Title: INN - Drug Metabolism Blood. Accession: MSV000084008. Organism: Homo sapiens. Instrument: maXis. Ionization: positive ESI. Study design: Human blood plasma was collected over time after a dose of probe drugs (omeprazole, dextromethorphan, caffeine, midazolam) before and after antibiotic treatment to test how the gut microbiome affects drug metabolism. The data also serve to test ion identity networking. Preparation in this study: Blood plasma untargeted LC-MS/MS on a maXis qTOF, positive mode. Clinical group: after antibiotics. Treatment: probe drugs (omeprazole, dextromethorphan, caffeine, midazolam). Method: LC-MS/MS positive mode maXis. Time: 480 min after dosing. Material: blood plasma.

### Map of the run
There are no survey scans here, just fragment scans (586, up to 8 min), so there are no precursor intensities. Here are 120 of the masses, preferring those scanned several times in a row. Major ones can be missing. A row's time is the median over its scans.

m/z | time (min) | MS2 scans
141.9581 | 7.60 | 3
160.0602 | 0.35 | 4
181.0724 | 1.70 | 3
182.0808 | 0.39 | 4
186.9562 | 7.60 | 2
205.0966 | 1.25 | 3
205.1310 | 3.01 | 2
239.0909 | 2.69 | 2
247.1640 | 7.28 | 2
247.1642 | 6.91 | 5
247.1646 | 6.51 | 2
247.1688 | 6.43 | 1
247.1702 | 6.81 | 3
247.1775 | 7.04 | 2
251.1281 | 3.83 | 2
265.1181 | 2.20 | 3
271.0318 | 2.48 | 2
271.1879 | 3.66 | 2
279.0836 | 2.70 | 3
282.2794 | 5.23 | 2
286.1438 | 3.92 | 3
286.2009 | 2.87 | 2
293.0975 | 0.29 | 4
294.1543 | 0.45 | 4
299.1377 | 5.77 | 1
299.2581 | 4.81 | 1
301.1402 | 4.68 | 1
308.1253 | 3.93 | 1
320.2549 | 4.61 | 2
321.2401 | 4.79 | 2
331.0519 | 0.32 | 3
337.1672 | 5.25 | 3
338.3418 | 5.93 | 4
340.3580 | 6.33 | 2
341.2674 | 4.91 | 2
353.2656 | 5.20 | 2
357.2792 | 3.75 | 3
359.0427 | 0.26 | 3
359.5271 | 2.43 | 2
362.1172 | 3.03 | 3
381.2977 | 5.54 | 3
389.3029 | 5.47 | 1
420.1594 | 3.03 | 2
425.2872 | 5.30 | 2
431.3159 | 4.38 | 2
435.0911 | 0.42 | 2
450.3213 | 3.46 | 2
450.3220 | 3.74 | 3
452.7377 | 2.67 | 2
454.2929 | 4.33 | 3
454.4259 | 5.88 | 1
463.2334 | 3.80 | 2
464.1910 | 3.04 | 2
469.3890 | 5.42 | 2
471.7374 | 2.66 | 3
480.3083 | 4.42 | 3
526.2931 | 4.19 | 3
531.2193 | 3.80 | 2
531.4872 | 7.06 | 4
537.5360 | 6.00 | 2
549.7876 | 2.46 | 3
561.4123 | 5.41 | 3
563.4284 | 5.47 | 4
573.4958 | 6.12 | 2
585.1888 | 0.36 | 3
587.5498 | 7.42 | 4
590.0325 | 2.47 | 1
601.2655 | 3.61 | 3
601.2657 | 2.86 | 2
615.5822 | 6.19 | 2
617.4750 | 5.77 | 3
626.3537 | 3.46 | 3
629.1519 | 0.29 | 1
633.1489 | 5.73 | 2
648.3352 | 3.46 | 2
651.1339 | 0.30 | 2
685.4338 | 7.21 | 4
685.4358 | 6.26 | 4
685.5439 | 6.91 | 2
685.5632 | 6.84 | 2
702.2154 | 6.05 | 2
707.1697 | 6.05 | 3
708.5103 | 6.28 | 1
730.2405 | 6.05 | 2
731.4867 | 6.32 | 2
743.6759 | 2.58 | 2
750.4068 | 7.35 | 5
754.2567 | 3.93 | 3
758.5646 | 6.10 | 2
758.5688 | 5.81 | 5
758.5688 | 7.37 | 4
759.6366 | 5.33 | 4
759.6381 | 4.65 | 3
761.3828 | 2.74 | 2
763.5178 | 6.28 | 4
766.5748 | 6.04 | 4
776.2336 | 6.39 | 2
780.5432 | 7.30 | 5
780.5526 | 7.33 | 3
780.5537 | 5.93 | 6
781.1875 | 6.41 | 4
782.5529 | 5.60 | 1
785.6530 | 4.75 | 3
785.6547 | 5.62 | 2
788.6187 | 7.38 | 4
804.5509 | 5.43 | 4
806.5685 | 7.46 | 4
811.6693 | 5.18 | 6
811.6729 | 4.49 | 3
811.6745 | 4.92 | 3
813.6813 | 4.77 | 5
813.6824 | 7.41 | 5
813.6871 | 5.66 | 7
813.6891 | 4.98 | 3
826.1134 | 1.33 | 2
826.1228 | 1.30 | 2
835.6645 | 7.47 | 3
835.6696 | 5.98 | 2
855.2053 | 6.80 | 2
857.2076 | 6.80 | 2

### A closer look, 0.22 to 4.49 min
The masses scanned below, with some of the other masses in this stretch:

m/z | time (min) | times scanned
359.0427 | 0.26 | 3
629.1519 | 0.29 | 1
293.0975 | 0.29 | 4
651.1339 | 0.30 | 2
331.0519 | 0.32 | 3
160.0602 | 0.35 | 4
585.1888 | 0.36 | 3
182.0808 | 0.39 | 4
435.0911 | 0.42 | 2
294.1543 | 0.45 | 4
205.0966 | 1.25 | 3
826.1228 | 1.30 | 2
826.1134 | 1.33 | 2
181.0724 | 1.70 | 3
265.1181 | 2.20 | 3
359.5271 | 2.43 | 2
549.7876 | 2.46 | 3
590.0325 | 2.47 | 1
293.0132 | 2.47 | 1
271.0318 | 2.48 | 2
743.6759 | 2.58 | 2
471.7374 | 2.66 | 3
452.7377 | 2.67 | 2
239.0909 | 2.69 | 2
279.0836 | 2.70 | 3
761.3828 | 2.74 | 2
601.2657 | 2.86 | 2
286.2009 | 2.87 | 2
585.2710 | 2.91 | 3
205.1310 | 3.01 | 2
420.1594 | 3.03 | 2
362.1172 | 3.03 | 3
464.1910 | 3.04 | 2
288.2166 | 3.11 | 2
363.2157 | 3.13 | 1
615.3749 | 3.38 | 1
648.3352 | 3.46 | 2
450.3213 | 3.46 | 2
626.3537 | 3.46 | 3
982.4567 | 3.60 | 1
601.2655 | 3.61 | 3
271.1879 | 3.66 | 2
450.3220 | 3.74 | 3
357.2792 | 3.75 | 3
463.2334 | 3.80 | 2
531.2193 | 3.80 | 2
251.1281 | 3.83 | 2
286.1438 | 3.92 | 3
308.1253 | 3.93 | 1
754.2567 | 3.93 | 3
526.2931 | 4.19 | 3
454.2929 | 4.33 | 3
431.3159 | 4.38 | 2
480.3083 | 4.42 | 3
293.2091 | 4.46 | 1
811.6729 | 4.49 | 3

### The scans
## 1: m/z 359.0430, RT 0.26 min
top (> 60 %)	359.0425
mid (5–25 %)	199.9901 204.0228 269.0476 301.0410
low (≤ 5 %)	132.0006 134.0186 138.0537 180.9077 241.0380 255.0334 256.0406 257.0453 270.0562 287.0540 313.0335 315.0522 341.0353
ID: Losses from the precursor: H2O to 341.0353, CO2 to 315.0522. No confident formula. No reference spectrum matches.

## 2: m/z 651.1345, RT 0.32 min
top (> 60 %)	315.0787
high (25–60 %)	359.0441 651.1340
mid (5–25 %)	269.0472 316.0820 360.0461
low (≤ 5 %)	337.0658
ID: Formula candidates: C25H32O18P+, score 0.19. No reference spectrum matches.

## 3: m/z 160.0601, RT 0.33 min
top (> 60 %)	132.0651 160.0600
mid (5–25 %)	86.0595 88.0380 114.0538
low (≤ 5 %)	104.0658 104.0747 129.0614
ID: Ion formula probably C6H10NO4+. A better scan would help confirm this.
Annotated peaks: 86.0595: C4H8NO+; 88.0380: C3H6NO2+; 114.0538: C5H8NO2+; 132.0651: C5H10NO3+; 160.0600: precursor

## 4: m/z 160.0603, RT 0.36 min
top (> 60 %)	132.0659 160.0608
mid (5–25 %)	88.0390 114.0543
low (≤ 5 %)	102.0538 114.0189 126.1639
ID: Ion formula probably C6H10NO4+. A better scan would help confirm this.
Annotated peaks: 88.0390: C3H6NO2+; 102.0538: C4H8NO2+; 114.0543: C5H8NO2+; 132.0659: C5H10NO3+; 160.0608: precursor

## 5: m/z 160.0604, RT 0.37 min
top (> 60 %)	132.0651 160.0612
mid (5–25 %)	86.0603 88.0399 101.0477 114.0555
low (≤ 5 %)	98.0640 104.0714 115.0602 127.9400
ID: The ion is C6H10NO4+. A better scan would help confirm this.
Annotated peaks: 86.0603: C4H8NO+; 88.0399: C3H6NO2+; 104.0714: C4H10NO2+; 114.0555: C5H8NO2+; 132.0651: C5H10NO3+; 160.0612: precursor

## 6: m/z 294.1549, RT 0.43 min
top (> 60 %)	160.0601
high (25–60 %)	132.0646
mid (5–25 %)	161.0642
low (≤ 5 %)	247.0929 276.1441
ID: C12H24NO7+; most likely C12H23NO7 as [M+H]+. No structure assigned.
Annotated peaks: 132.0646: C5H10NO3+; 160.0601: C6H10NO4+

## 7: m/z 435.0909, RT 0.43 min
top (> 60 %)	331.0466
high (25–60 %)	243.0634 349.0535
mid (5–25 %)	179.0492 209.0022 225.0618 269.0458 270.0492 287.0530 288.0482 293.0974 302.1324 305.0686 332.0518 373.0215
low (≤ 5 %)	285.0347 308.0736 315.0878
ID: Formula candidates: C12H25N2O11P2+, score 0.08. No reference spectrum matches.

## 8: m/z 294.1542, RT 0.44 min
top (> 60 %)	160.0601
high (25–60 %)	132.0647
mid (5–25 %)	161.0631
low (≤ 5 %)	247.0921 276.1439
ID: C12H24NO7+; most likely C12H23NO7 as [M+H]+. No structure assigned.
Annotated peaks: 132.0647: C5H10NO3+; 160.0601: C6H10NO4+; 276.1439: C12H22NO6+

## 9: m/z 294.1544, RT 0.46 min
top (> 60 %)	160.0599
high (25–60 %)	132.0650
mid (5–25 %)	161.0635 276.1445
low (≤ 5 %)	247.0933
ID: C12H24NO7+; most likely C12H23NO7 as [M+H]+. No structure assigned.
Annotated peaks: 132.0650: C5H10NO3+; 160.0599: C6H10NO4+; 276.1445: C12H22NO6+

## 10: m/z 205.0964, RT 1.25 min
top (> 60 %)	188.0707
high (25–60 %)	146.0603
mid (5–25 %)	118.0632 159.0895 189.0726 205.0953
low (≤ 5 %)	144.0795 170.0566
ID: [M+H]+ of C11H12N2O2, probably Tryptophan, NC(Cc1c[nH]c2ccccc12)C(=O)O. Likely class: Indoles and derivatives.
Annotated peaks: 144.0795: C10H10N+; 146.0603: C9H8NO+; 188.0707: C11H10NO2+; 205.0953: precursor
Possible structures for C11H12N2O2 [M+H]+ (probability): Tryptophan, NC(Cc1c[nH]c2ccccc12)C(=O)O 84%; not listed 16%

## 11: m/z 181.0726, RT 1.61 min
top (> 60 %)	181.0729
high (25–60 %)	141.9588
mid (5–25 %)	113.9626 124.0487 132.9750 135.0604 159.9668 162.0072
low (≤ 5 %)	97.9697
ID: The ion is C7H9N4O2+. A better scan would help confirm this.

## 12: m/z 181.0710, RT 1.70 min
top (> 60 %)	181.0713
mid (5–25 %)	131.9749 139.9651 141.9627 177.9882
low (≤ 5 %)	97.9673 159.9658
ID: The ion is C7H9N4O2+. A better scan would help confirm this.

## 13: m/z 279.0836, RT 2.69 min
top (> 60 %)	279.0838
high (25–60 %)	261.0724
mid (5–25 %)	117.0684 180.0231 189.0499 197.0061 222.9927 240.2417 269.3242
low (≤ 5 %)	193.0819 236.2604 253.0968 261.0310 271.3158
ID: Ion formula probably C12H16NaO6+. A better scan would help confirm this.
Annotated peaks: 193.0819: C9H14NaO3+; 261.0724: C12H14NaO5+; 279.0838: precursor

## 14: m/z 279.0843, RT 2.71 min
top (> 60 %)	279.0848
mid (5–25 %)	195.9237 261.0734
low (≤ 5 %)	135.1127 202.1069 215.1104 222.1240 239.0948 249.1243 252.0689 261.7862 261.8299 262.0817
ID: Ion formula probably C12H16NaO6+. A better scan would help confirm this.

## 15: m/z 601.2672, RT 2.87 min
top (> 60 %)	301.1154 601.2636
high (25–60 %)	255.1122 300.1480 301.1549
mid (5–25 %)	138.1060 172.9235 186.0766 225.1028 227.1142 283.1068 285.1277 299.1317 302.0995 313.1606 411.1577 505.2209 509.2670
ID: Ion formula probably C33H37N4O7+.
Annotated peaks: 186.0766: C8H12NO4+; 225.1028: C14H13N2O+; 255.1122: C15H15N2O2+; 285.1277: C21H17O+; 300.1480: C20H18N3+; 301.1549: C17H21N2O3+; 313.1606: C23H21O+; 601.2636: precursor

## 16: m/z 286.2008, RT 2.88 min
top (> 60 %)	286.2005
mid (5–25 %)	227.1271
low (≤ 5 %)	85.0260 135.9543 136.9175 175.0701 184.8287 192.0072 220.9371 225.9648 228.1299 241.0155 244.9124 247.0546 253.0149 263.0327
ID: Ion formula probably C15H28NO4+.

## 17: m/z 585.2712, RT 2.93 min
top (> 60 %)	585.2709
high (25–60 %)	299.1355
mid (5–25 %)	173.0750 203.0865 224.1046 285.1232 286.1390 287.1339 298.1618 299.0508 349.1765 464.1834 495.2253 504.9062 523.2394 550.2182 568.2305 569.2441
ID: Ion formula probably C33H37N4O6+. A better scan would help confirm this.
Annotated peaks: 203.0865: C16H11+; 285.1232: C16H17N2O3+; 286.1390: C12H20N3O5+; 287.1339: C11H19N4O5+; 299.1355: C12H19N4O5+; 523.2394: C31H31N4O4+; 569.2441: C32H33N4O6+; 585.2709: precursor

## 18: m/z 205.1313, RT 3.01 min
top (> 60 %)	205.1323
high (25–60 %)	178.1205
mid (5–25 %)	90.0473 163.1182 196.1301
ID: The ion is C10H18N2NaO+. A better scan would help confirm this.
Annotated peaks: 178.1205: C9H17NNaO+; 205.1323: precursor

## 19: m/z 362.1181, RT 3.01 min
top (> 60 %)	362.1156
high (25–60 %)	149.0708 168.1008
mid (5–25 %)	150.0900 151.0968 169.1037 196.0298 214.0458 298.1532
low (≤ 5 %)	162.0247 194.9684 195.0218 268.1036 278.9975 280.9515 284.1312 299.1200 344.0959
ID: [M+H]+ of C17H19N3O4S, probably Omeprazole sulfone, COc1ccc2nc(S(=O)(=O)Cc3ncc(C)c(OC)c3C)[nH]c2c1.
Annotated peaks: 149.0708: C8H9N2O+ from *c1nc2ccc(OC)cc2[nH]1; 150.0900: C9H12NO+ from *Cc1ncc(C)c(OC)c1C; 168.1008: C9H14NO2+; 284.1312: C17H18NO3+; 298.1532: C17H20N3O2+; 362.1156: precursor
Possible structures for C17H19N3O4S [M+H]+ (probability): Omeprazole sulfone, COc1ccc2nc(S(=O)(=O)Cc3ncc(C)c(OC)c3C)[nH]c2c1 78%; COc1c(C)cnc(CS(=O)(=O)c2nc3ccccc3n2OC)c1C 5%; 5-hydroxyomeprazole, COc1ccc2nc([S+]([O-])Cc3ncc(CO)c(OC)c3C)[nH]c2c1 5%; COc1ccc2nc([S+]([O-])Cc3c(C)c(OC)c(C)c[n+]3[O-])[nH]c2c1 4%; COc1ccc2[nH]c(S(=O)Cc3ncc(C)c(OC)c3C)nc2c1O 3%; not listed 5%

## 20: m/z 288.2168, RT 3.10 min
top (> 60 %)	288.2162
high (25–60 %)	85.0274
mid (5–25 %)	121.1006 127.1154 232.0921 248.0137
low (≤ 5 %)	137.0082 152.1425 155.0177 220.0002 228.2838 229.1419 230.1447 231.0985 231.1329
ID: The ion is C15H30NO4+.
Annotated peaks: 85.0274: C4H5O2+; 121.1006: C9H13+; 152.1425: C10H18N+; 229.1419: C12H21O4+; 288.2162: precursor

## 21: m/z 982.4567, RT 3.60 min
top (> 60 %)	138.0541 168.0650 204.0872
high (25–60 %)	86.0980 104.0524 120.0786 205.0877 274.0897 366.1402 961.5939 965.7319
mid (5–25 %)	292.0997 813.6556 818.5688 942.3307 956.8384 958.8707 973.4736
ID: Small ions: 86.0980 C5H12N+. No confident formula. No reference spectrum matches.

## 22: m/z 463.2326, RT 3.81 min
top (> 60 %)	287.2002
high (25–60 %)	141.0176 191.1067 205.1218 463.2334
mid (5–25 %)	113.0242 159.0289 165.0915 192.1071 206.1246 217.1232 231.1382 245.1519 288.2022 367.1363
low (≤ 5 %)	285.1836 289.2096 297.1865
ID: The ion is C25H35O8+.
Annotated peaks: 113.0242: C5H5O3+; 141.0176: C6H5O4+; 159.0289: C6H7O5+; 165.0915: C10H13O2+; 191.1067: C12H15O2+; 205.1218: C13H17O2+; 217.1232: C14H17O2+; 231.1382: C15H19O2+; 245.1519: C16H21O2+; 285.1836: C19H25O2+; 287.2002: C19H27O2+; 297.1865: C20H25O2+; 367.1363: C18H23O8+; 463.2334: precursor

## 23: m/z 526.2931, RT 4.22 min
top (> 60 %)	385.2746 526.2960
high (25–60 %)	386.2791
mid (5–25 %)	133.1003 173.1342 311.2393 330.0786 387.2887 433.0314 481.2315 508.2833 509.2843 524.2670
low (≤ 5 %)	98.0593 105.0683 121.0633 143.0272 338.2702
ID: [M+H]+ of LPE 22:6, C27H44NO7P (rule-based lipid annotation).
Annotated peaks: 98.0593: C5H8NO+; 105.0683: C8H9+; 121.0633: C8H9O+; 133.1003: C10H13+; 173.1342: C13H17+; 311.2393: C22H31O+; 338.2702: C20H36NO3+; 385.2746: C25H37O3+; 386.2791: C21H41NO3P+; 387.2887: C25H39O3+; 481.2315: C25H38O7P+; 508.2833: C27H43NO6P+; 526.2960: precursor

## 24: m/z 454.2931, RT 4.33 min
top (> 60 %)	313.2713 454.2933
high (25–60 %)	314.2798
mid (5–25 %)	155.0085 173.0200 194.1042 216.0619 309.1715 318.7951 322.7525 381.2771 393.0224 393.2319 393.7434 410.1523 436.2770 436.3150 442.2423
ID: [M+H]+ of LPE 16:0, C21H44NO7P (rule-based lipid annotation).
Annotated peaks: 173.0200: C3H10O6P+; 216.0619: C5H15NO6P+; 313.2713: C19H37O3+; 381.2771: C19H42O5P+; 454.2933: precursor

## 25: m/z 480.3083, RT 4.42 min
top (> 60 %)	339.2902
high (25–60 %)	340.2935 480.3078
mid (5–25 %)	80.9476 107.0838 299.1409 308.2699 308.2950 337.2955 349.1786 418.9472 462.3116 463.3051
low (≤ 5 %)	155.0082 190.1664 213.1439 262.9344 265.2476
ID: lysophosphatidylethanolamine; LPE 18:1; C23H46NO7P; [M+H]+.
Annotated peaks: 107.0838: C8H11+; 308.2950: C20H38NO+; 339.2902: C21H39O3+; 349.1786: C16H30O6P+; 480.3078: precursor

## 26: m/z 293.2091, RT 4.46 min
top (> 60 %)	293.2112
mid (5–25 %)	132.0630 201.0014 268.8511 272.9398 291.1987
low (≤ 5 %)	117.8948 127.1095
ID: The ion is C16H30NaO3+. Another ion of the same compound would help confirm this.

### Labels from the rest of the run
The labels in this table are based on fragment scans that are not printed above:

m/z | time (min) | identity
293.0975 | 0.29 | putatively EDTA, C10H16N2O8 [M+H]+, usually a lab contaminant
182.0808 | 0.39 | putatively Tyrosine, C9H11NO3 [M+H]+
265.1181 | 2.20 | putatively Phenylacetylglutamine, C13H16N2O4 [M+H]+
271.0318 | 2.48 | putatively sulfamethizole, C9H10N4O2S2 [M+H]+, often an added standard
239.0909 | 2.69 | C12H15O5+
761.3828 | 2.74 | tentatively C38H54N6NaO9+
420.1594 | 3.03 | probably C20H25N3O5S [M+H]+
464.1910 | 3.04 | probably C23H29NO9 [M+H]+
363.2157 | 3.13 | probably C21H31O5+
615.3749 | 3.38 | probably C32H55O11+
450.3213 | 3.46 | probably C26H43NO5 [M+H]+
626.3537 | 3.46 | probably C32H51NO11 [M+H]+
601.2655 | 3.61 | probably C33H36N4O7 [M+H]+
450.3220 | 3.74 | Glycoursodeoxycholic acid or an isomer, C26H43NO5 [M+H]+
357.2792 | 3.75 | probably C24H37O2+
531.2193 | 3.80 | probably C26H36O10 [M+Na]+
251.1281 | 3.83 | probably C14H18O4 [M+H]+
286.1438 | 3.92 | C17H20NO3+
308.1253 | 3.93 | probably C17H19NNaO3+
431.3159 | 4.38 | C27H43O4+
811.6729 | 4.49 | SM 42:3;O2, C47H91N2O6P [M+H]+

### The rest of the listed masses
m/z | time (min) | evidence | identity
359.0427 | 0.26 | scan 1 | unassigned
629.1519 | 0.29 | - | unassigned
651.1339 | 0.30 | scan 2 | unassigned
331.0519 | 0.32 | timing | probably [M+K]+ of the molecule that gives 293.0975 (putatively EDTA), usually a lab contaminant
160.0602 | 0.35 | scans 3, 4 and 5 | tentatively C6H10NO4+
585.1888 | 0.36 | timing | probably [2M+H]+ of the molecule that gives 293.0975 (putatively EDTA), usually a lab contaminant
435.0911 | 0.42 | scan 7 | unassigned
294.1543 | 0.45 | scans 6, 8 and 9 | probably C12H23NO7 [M+H]+
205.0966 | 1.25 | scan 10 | likely Tryptophan, C11H12N2O2 [M+H]+
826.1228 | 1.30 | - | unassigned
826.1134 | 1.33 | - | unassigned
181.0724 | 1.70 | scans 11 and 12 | probably C7H9N4O2+
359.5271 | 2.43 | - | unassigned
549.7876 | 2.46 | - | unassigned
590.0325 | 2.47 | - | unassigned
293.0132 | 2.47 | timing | probably [M+Na]+ of the molecule that gives 271.0318 (putatively sulfamethizole), often an added standard
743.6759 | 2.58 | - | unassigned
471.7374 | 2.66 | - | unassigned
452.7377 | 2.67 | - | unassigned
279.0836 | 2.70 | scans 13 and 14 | tentatively C12H16NaO6+
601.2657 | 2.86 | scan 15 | tentatively C33H37N4O7+
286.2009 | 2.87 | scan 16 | tentatively C15H28NO4+
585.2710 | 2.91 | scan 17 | tentatively C33H37N4O6+
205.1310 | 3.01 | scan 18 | probably C10H18N2NaO+
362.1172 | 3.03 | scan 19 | likely Omeprazole sulfone, C17H19N3O4S [M+H]+
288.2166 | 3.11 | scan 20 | C15H30NO4+
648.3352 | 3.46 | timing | probably [M+Na]+ of the molecule that gives 626.3537 (C32H51NO11)
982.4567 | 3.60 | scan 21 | unassigned
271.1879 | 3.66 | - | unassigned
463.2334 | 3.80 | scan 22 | C25H35O8+
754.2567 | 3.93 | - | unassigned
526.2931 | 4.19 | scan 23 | LPE 22:6, C27H44NO7P [M+H]+
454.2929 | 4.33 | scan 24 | LPE 16:0, C21H44NO7P [M+H]+
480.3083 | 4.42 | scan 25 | LPE 18:1, C23H46NO7P [M+H]+
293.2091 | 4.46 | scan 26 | probably C16H30NaO3+

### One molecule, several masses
- At 0.29 min, 3 masses probably come from one molecule, putatively EDTA (C10H16N2O8), usually a lab contaminant: 293.0975 [M+H]+, 331.0519 [M+K]+ and 585.1888 [2M+H]+.
- At 2.48 min, 2 masses probably come from one molecule, putatively sulfamethizole (C9H10N4O2S2), often an added standard: 271.0318 [M+H]+ and 293.0132 [M+Na]+.
- At 3.46 min, 2 masses probably come from one molecule, C32H51NO11: 626.3537 [M+H]+ and 648.3352 [M+Na]+.